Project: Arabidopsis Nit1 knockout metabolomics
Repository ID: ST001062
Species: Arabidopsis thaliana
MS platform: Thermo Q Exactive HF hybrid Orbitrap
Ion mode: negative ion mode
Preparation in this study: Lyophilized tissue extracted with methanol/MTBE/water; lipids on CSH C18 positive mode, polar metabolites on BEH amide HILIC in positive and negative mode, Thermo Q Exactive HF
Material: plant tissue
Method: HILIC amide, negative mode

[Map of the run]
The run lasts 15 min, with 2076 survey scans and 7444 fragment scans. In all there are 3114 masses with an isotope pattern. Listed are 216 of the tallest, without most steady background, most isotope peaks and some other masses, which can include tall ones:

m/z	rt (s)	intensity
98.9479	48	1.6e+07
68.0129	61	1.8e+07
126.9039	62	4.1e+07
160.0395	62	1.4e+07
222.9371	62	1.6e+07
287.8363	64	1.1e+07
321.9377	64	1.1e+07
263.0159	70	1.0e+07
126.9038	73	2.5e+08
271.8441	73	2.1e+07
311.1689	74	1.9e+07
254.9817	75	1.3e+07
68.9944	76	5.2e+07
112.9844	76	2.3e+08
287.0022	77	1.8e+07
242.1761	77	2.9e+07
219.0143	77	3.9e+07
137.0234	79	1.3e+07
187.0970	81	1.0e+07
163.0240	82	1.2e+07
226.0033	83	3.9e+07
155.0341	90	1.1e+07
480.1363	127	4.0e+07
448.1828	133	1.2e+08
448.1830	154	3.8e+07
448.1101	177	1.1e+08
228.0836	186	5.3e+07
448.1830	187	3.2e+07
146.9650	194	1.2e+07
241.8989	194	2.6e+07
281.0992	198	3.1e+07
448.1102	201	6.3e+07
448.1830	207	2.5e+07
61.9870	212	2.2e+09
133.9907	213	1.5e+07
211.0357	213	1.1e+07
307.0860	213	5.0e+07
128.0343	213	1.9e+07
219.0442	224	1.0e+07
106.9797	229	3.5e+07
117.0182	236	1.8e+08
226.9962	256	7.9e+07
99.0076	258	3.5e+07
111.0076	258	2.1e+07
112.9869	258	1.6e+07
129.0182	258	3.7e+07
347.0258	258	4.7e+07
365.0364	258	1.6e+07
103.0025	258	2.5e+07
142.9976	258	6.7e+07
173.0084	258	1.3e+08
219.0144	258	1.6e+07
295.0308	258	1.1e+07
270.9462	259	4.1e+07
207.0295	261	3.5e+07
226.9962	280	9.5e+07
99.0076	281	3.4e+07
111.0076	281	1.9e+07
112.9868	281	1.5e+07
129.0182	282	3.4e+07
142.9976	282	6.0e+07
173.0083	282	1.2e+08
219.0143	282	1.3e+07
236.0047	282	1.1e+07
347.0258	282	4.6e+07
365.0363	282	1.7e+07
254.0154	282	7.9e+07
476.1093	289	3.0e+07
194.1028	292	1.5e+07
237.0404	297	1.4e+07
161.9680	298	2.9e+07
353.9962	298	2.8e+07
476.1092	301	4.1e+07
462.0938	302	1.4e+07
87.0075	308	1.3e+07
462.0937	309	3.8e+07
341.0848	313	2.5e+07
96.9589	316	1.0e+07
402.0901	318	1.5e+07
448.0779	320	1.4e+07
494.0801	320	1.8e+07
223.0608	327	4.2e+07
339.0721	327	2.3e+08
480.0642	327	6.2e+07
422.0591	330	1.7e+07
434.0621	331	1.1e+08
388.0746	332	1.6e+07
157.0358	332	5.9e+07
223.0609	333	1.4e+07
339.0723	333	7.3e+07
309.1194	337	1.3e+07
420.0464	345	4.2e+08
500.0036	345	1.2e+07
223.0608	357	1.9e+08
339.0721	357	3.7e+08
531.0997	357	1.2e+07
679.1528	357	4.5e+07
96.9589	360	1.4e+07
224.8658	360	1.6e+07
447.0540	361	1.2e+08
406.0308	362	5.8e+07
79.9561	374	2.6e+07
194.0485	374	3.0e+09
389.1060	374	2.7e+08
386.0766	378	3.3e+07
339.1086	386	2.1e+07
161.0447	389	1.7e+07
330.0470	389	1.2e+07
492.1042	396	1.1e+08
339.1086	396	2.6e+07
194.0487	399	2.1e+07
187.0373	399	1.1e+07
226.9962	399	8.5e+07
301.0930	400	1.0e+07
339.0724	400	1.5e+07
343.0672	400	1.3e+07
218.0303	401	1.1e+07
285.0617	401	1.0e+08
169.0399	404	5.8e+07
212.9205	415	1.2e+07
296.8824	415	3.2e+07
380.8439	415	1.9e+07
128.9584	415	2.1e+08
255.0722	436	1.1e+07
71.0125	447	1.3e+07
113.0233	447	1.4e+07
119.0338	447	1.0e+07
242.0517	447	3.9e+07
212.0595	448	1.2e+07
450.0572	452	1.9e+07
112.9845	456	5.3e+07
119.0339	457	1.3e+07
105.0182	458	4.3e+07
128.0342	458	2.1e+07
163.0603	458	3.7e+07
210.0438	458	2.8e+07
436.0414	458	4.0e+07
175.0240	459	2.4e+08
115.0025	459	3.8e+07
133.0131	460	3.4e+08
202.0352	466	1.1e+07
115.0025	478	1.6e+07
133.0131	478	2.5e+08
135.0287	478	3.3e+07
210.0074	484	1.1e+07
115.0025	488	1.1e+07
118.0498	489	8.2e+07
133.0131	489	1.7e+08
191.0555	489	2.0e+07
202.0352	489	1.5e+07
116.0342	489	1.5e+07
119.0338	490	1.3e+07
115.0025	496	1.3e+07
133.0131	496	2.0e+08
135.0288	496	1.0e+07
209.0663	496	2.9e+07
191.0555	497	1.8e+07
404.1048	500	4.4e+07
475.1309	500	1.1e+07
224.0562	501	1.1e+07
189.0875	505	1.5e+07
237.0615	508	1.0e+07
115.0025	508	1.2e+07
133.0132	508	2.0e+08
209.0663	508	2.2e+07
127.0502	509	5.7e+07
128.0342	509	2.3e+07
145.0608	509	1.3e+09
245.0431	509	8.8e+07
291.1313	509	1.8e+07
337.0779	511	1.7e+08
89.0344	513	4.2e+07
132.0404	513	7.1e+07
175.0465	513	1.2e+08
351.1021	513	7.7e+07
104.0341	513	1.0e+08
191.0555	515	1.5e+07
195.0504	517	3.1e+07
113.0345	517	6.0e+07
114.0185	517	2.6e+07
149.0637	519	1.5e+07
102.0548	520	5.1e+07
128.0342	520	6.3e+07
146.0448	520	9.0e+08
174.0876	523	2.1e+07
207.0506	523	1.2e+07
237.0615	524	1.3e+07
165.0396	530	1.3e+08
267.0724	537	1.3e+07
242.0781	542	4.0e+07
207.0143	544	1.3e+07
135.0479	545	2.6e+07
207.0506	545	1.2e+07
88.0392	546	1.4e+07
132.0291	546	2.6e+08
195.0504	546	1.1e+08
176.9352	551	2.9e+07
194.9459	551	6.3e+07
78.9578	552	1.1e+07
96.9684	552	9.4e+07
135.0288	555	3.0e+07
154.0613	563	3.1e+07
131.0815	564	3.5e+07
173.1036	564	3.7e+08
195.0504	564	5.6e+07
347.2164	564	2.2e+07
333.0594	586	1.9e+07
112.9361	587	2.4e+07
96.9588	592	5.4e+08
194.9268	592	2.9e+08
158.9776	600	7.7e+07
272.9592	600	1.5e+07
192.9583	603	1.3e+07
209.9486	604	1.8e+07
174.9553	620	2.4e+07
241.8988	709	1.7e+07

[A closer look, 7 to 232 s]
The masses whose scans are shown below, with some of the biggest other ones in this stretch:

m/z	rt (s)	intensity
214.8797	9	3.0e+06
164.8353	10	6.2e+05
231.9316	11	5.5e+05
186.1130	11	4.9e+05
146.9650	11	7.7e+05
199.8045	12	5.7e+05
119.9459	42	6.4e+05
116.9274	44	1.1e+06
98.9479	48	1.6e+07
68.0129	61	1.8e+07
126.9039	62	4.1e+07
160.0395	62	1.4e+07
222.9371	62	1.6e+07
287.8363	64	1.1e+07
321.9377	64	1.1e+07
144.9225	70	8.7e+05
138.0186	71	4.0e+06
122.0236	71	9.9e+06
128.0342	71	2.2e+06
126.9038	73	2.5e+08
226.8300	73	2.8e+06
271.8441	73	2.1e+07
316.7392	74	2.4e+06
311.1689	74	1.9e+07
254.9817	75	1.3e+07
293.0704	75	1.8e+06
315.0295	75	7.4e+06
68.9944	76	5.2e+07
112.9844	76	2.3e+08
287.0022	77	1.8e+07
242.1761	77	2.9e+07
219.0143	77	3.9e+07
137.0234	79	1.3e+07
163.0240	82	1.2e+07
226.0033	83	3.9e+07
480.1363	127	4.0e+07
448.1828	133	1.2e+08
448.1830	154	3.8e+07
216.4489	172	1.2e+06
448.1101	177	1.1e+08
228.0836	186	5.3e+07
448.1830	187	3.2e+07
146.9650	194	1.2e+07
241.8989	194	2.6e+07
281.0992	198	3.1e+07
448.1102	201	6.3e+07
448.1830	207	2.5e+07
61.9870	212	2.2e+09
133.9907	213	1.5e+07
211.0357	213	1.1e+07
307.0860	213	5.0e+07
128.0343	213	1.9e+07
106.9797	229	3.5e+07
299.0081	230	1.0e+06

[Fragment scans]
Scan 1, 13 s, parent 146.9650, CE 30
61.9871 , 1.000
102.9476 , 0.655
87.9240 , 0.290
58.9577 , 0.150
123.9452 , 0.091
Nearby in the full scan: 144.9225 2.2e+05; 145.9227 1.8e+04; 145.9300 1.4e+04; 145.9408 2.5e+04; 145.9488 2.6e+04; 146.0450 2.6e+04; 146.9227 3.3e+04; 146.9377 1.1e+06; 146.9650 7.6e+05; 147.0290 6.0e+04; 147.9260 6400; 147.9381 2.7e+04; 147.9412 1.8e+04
Reads as inorganic or metal-containing ion. (p = 0.80) The spectrum may be mixed.

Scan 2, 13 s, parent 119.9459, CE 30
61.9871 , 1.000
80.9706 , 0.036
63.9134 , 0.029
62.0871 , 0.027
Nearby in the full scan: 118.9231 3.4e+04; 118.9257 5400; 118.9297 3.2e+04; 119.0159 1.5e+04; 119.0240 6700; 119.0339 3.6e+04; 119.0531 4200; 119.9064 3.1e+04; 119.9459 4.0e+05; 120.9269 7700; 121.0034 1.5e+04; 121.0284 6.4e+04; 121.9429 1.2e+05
Reads as inorganic or metal-containing ion. (p = 0.65)

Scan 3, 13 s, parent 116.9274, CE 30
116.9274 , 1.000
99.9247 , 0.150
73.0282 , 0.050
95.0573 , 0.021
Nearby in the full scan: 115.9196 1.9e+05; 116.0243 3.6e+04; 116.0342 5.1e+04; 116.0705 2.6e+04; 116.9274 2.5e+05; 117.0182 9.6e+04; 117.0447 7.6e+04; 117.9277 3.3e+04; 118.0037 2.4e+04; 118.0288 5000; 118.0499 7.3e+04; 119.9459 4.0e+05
Reads as inorganic or metal-containing ion. This scan alone may not settle the call. (p = 0.72)

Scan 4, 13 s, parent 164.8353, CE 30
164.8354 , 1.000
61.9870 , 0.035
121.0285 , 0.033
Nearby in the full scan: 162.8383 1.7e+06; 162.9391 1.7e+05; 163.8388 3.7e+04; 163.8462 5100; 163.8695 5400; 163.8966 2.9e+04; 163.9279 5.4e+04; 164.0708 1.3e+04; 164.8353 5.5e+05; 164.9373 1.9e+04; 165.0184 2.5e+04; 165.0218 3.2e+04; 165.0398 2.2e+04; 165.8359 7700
Reads as inorganic or metal-containing ion. This scan alone may not settle the call. (p = 0.73)

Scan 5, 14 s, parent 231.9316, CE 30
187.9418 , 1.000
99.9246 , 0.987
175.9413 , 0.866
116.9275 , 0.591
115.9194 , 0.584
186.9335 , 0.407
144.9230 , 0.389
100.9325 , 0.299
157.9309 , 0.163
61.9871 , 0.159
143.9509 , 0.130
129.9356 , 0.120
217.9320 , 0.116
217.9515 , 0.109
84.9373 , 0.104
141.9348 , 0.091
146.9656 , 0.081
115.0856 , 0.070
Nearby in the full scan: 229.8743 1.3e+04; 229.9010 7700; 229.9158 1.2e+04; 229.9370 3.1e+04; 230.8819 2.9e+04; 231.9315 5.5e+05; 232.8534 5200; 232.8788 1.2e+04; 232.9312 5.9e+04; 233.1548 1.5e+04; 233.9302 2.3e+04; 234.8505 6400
Reads as inorganic or metal-containing ion. (p = 0.80)

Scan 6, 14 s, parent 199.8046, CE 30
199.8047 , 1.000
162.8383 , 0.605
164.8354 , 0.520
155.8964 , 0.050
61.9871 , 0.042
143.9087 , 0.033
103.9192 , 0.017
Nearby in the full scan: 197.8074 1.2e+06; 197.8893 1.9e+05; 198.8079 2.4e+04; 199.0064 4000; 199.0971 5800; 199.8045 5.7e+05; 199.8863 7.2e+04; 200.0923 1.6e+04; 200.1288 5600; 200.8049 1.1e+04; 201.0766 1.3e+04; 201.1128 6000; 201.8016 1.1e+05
Reads as inorganic or metal-containing ion. This scan alone may not settle the call. (p = 0.78)

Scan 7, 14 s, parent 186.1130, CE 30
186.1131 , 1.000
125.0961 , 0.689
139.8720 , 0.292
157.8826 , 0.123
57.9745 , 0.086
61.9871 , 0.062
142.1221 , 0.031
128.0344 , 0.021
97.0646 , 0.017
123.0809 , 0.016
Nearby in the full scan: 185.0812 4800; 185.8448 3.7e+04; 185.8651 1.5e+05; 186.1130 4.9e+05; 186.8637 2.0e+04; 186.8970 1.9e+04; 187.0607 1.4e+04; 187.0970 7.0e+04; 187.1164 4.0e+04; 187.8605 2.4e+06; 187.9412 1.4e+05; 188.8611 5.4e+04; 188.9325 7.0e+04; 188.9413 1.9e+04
[M-H]- of C9H17NO3; best candidate, uncertain: 9-amino-9-oxononanoic acid, NC(=O)CCCCCCCC(=O)O. (p = 0.59).
Possible structures for C9H17NO3 [M-H]- (probability): 9-amino-9-oxononanoic acid, NC(=O)CCCCCCCC(=O)O 0.59; 3-(2-amino-2-oxoethyl)-5-methylhexanoic acid, CC(C)CC(CC(N)=O)CC(=O)O 0.04; not listed 0.37
Peak formulas, by exact mass: 125.0961 = C8H13O- (CH3NO2 lost); 142.1221 = C8H16NO- (CO2 lost); 186.1131 = precursor

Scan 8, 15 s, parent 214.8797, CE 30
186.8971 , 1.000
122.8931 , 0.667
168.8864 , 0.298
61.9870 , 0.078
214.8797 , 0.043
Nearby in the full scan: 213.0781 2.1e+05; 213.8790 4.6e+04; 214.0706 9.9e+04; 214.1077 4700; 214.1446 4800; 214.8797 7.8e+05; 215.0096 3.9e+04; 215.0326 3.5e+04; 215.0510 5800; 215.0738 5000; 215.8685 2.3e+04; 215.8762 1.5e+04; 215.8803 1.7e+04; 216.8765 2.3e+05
Reads as inorganic or metal-containing ion. (p = 0.80)

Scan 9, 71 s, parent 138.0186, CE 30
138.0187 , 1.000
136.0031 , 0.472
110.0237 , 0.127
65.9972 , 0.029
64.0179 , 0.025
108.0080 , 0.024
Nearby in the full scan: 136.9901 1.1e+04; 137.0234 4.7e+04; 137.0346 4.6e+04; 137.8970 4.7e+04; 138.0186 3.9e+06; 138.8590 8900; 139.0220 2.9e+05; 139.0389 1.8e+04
C6H4NO3-; most likely C6H5NO3 as [M-H]-. No structure assigned.

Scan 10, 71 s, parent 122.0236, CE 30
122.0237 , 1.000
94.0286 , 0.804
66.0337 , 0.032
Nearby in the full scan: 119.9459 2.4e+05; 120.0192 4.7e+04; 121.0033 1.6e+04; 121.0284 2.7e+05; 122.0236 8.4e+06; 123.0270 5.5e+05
C6H4NO2-; most likely C6H5NO2 as [M-H]-. No structure assigned. (p = 0.87).
Peak formulas, by exact mass: 94.0286 = C5H4NO- (CO lost); 122.0237 = precursor

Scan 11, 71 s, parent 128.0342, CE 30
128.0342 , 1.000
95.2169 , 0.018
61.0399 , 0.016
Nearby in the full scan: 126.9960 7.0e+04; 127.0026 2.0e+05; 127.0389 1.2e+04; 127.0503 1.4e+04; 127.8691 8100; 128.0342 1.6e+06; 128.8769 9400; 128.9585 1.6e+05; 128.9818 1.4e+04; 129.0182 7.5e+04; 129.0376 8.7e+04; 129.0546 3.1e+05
Best ion formula, uncertain: C5H6NO3-. This scan alone may not settle the call.

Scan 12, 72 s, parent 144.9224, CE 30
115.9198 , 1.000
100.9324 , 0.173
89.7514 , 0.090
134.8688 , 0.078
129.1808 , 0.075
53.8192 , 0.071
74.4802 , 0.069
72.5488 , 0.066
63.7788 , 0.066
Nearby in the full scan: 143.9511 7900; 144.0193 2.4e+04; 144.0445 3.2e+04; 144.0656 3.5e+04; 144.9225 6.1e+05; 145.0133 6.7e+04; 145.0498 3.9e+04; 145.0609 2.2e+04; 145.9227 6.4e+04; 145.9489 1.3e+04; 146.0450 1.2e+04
Reads as inorganic or metal-containing ion. This scan alone may not settle the call. (p = 0.76)

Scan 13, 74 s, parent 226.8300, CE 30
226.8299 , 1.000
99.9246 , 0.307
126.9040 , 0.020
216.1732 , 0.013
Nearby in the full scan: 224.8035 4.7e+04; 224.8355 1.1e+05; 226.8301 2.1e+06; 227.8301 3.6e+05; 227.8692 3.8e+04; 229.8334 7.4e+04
Reads as inorganic or metal-containing ion. This scan alone may not settle the call. (p = 0.78)

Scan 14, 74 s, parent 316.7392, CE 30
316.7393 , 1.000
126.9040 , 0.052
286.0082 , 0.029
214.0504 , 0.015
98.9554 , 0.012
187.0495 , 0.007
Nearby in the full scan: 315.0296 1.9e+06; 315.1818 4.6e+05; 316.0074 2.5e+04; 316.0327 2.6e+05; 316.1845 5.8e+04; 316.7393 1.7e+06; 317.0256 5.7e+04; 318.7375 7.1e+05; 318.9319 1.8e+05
Reads as inorganic or metal-containing ion. This scan alone may not settle the call. (p = 0.78)

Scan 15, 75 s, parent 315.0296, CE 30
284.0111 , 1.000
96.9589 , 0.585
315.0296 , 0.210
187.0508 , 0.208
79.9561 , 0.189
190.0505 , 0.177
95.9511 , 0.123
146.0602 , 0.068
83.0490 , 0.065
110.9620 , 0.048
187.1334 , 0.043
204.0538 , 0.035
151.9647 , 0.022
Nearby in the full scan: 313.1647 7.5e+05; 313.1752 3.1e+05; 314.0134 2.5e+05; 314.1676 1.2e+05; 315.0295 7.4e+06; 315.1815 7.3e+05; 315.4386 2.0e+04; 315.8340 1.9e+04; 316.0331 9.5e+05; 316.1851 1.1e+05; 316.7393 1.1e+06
Best ion formula, uncertain: C11H11N2O7S-. (p = 0.66).
Peak formulas, by exact mass: 83.0490 = C5H7O-; 96.9589 = HO4S-; 146.0602 = C9H8NO-; 187.0508 = C10H7N2O2-; 190.0505 = C10H8NO3-; 315.0296 = precursor

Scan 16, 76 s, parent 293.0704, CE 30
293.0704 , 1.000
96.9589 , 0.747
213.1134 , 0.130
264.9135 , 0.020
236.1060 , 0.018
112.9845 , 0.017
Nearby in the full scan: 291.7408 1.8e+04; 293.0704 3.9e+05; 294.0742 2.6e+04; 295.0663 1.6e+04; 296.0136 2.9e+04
Ranked ion formulas (unconfirmed): C11H17O7S- 0.28.

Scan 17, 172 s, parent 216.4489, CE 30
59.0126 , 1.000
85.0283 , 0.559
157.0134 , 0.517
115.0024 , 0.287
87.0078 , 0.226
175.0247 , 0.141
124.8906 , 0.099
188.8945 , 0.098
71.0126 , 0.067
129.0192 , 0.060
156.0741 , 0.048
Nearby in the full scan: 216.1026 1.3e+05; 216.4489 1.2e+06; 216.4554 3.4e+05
No confident match or formula.

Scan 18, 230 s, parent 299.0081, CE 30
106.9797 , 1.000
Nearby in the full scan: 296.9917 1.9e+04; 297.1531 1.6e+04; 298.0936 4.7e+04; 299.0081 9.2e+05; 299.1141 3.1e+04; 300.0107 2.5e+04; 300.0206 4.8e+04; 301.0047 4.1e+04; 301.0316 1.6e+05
Best ion formula, uncertain: C8H11O10S-. (p = 0.71).
Possible structures for C8H12O10S [M-H]- (probability): O=C(O)C(C(=O)O)C1OCC2OS(O)(O)OCC2O1 0.26; COC(=O)C(O)(CC(=O)O)C(OS(C)(=O)=O)C(=O)O 0.08; not listed 0.66
Peak formulas, by exact mass: 106.9797 = C2H3O3S-

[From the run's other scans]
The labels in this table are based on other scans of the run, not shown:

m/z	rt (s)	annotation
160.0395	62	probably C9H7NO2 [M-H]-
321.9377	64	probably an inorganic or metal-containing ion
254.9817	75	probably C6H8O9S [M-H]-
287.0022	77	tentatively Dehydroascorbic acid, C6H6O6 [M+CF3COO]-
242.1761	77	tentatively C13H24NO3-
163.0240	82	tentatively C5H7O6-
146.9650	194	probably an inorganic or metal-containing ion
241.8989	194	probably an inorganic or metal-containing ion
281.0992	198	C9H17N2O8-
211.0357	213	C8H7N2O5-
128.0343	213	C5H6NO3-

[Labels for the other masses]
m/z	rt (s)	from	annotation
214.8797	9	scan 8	probably an inorganic or metal-containing ion
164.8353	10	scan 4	probably an inorganic or metal-containing ion
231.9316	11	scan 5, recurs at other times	probably an inorganic or metal-containing ion (perhaps background, or a peak's tail)
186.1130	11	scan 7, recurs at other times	tentatively 9-amino-9-oxononanoic acid, C9H17NO3 [M-H]- (perhaps background, or a peak's tail)
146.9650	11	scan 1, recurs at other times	probably an inorganic or metal-containing ion (perhaps background, or a peak's tail)
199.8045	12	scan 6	probably an inorganic or metal-containing ion
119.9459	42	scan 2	probably an inorganic or metal-containing ion
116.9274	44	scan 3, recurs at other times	probably an inorganic or metal-containing ion (perhaps background, or a peak's tail)
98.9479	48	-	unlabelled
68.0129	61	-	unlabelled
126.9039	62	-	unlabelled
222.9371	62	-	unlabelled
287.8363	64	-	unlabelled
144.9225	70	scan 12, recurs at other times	probably an inorganic or metal-containing ion (perhaps background, or a peak's tail)
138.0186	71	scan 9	probably C6H5NO3 [M-H]-
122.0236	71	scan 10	probably C6H5NO2 [M-H]-
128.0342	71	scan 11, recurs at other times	tentatively C5H6NO3- (perhaps background, or a peak's tail)
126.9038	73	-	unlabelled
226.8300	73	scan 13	probably an inorganic or metal-containing ion
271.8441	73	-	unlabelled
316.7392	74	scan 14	probably an inorganic or metal-containing ion
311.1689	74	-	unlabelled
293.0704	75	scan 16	unlabelled
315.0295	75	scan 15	tentatively C11H11N2O7S-
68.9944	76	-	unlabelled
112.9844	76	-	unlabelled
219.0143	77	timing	probably [M+HCOO]- of the molecule that gives 287.0022 (tentatively Dehydroascorbic acid)
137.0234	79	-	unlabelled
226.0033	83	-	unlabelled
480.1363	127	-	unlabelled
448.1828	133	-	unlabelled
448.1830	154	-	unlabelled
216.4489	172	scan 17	unlabelled
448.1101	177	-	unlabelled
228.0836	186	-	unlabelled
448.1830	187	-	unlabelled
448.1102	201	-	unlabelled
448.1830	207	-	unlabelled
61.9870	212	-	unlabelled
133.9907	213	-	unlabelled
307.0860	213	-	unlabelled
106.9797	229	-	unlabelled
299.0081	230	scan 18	tentatively C8H11O10S-

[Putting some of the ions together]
- At 77 s, 2 masses probably come from one molecule, tentatively Dehydroascorbic acid (C6H6O6): 287.0022 [M+CF3COO]- and 219.0143 [M+HCOO]-.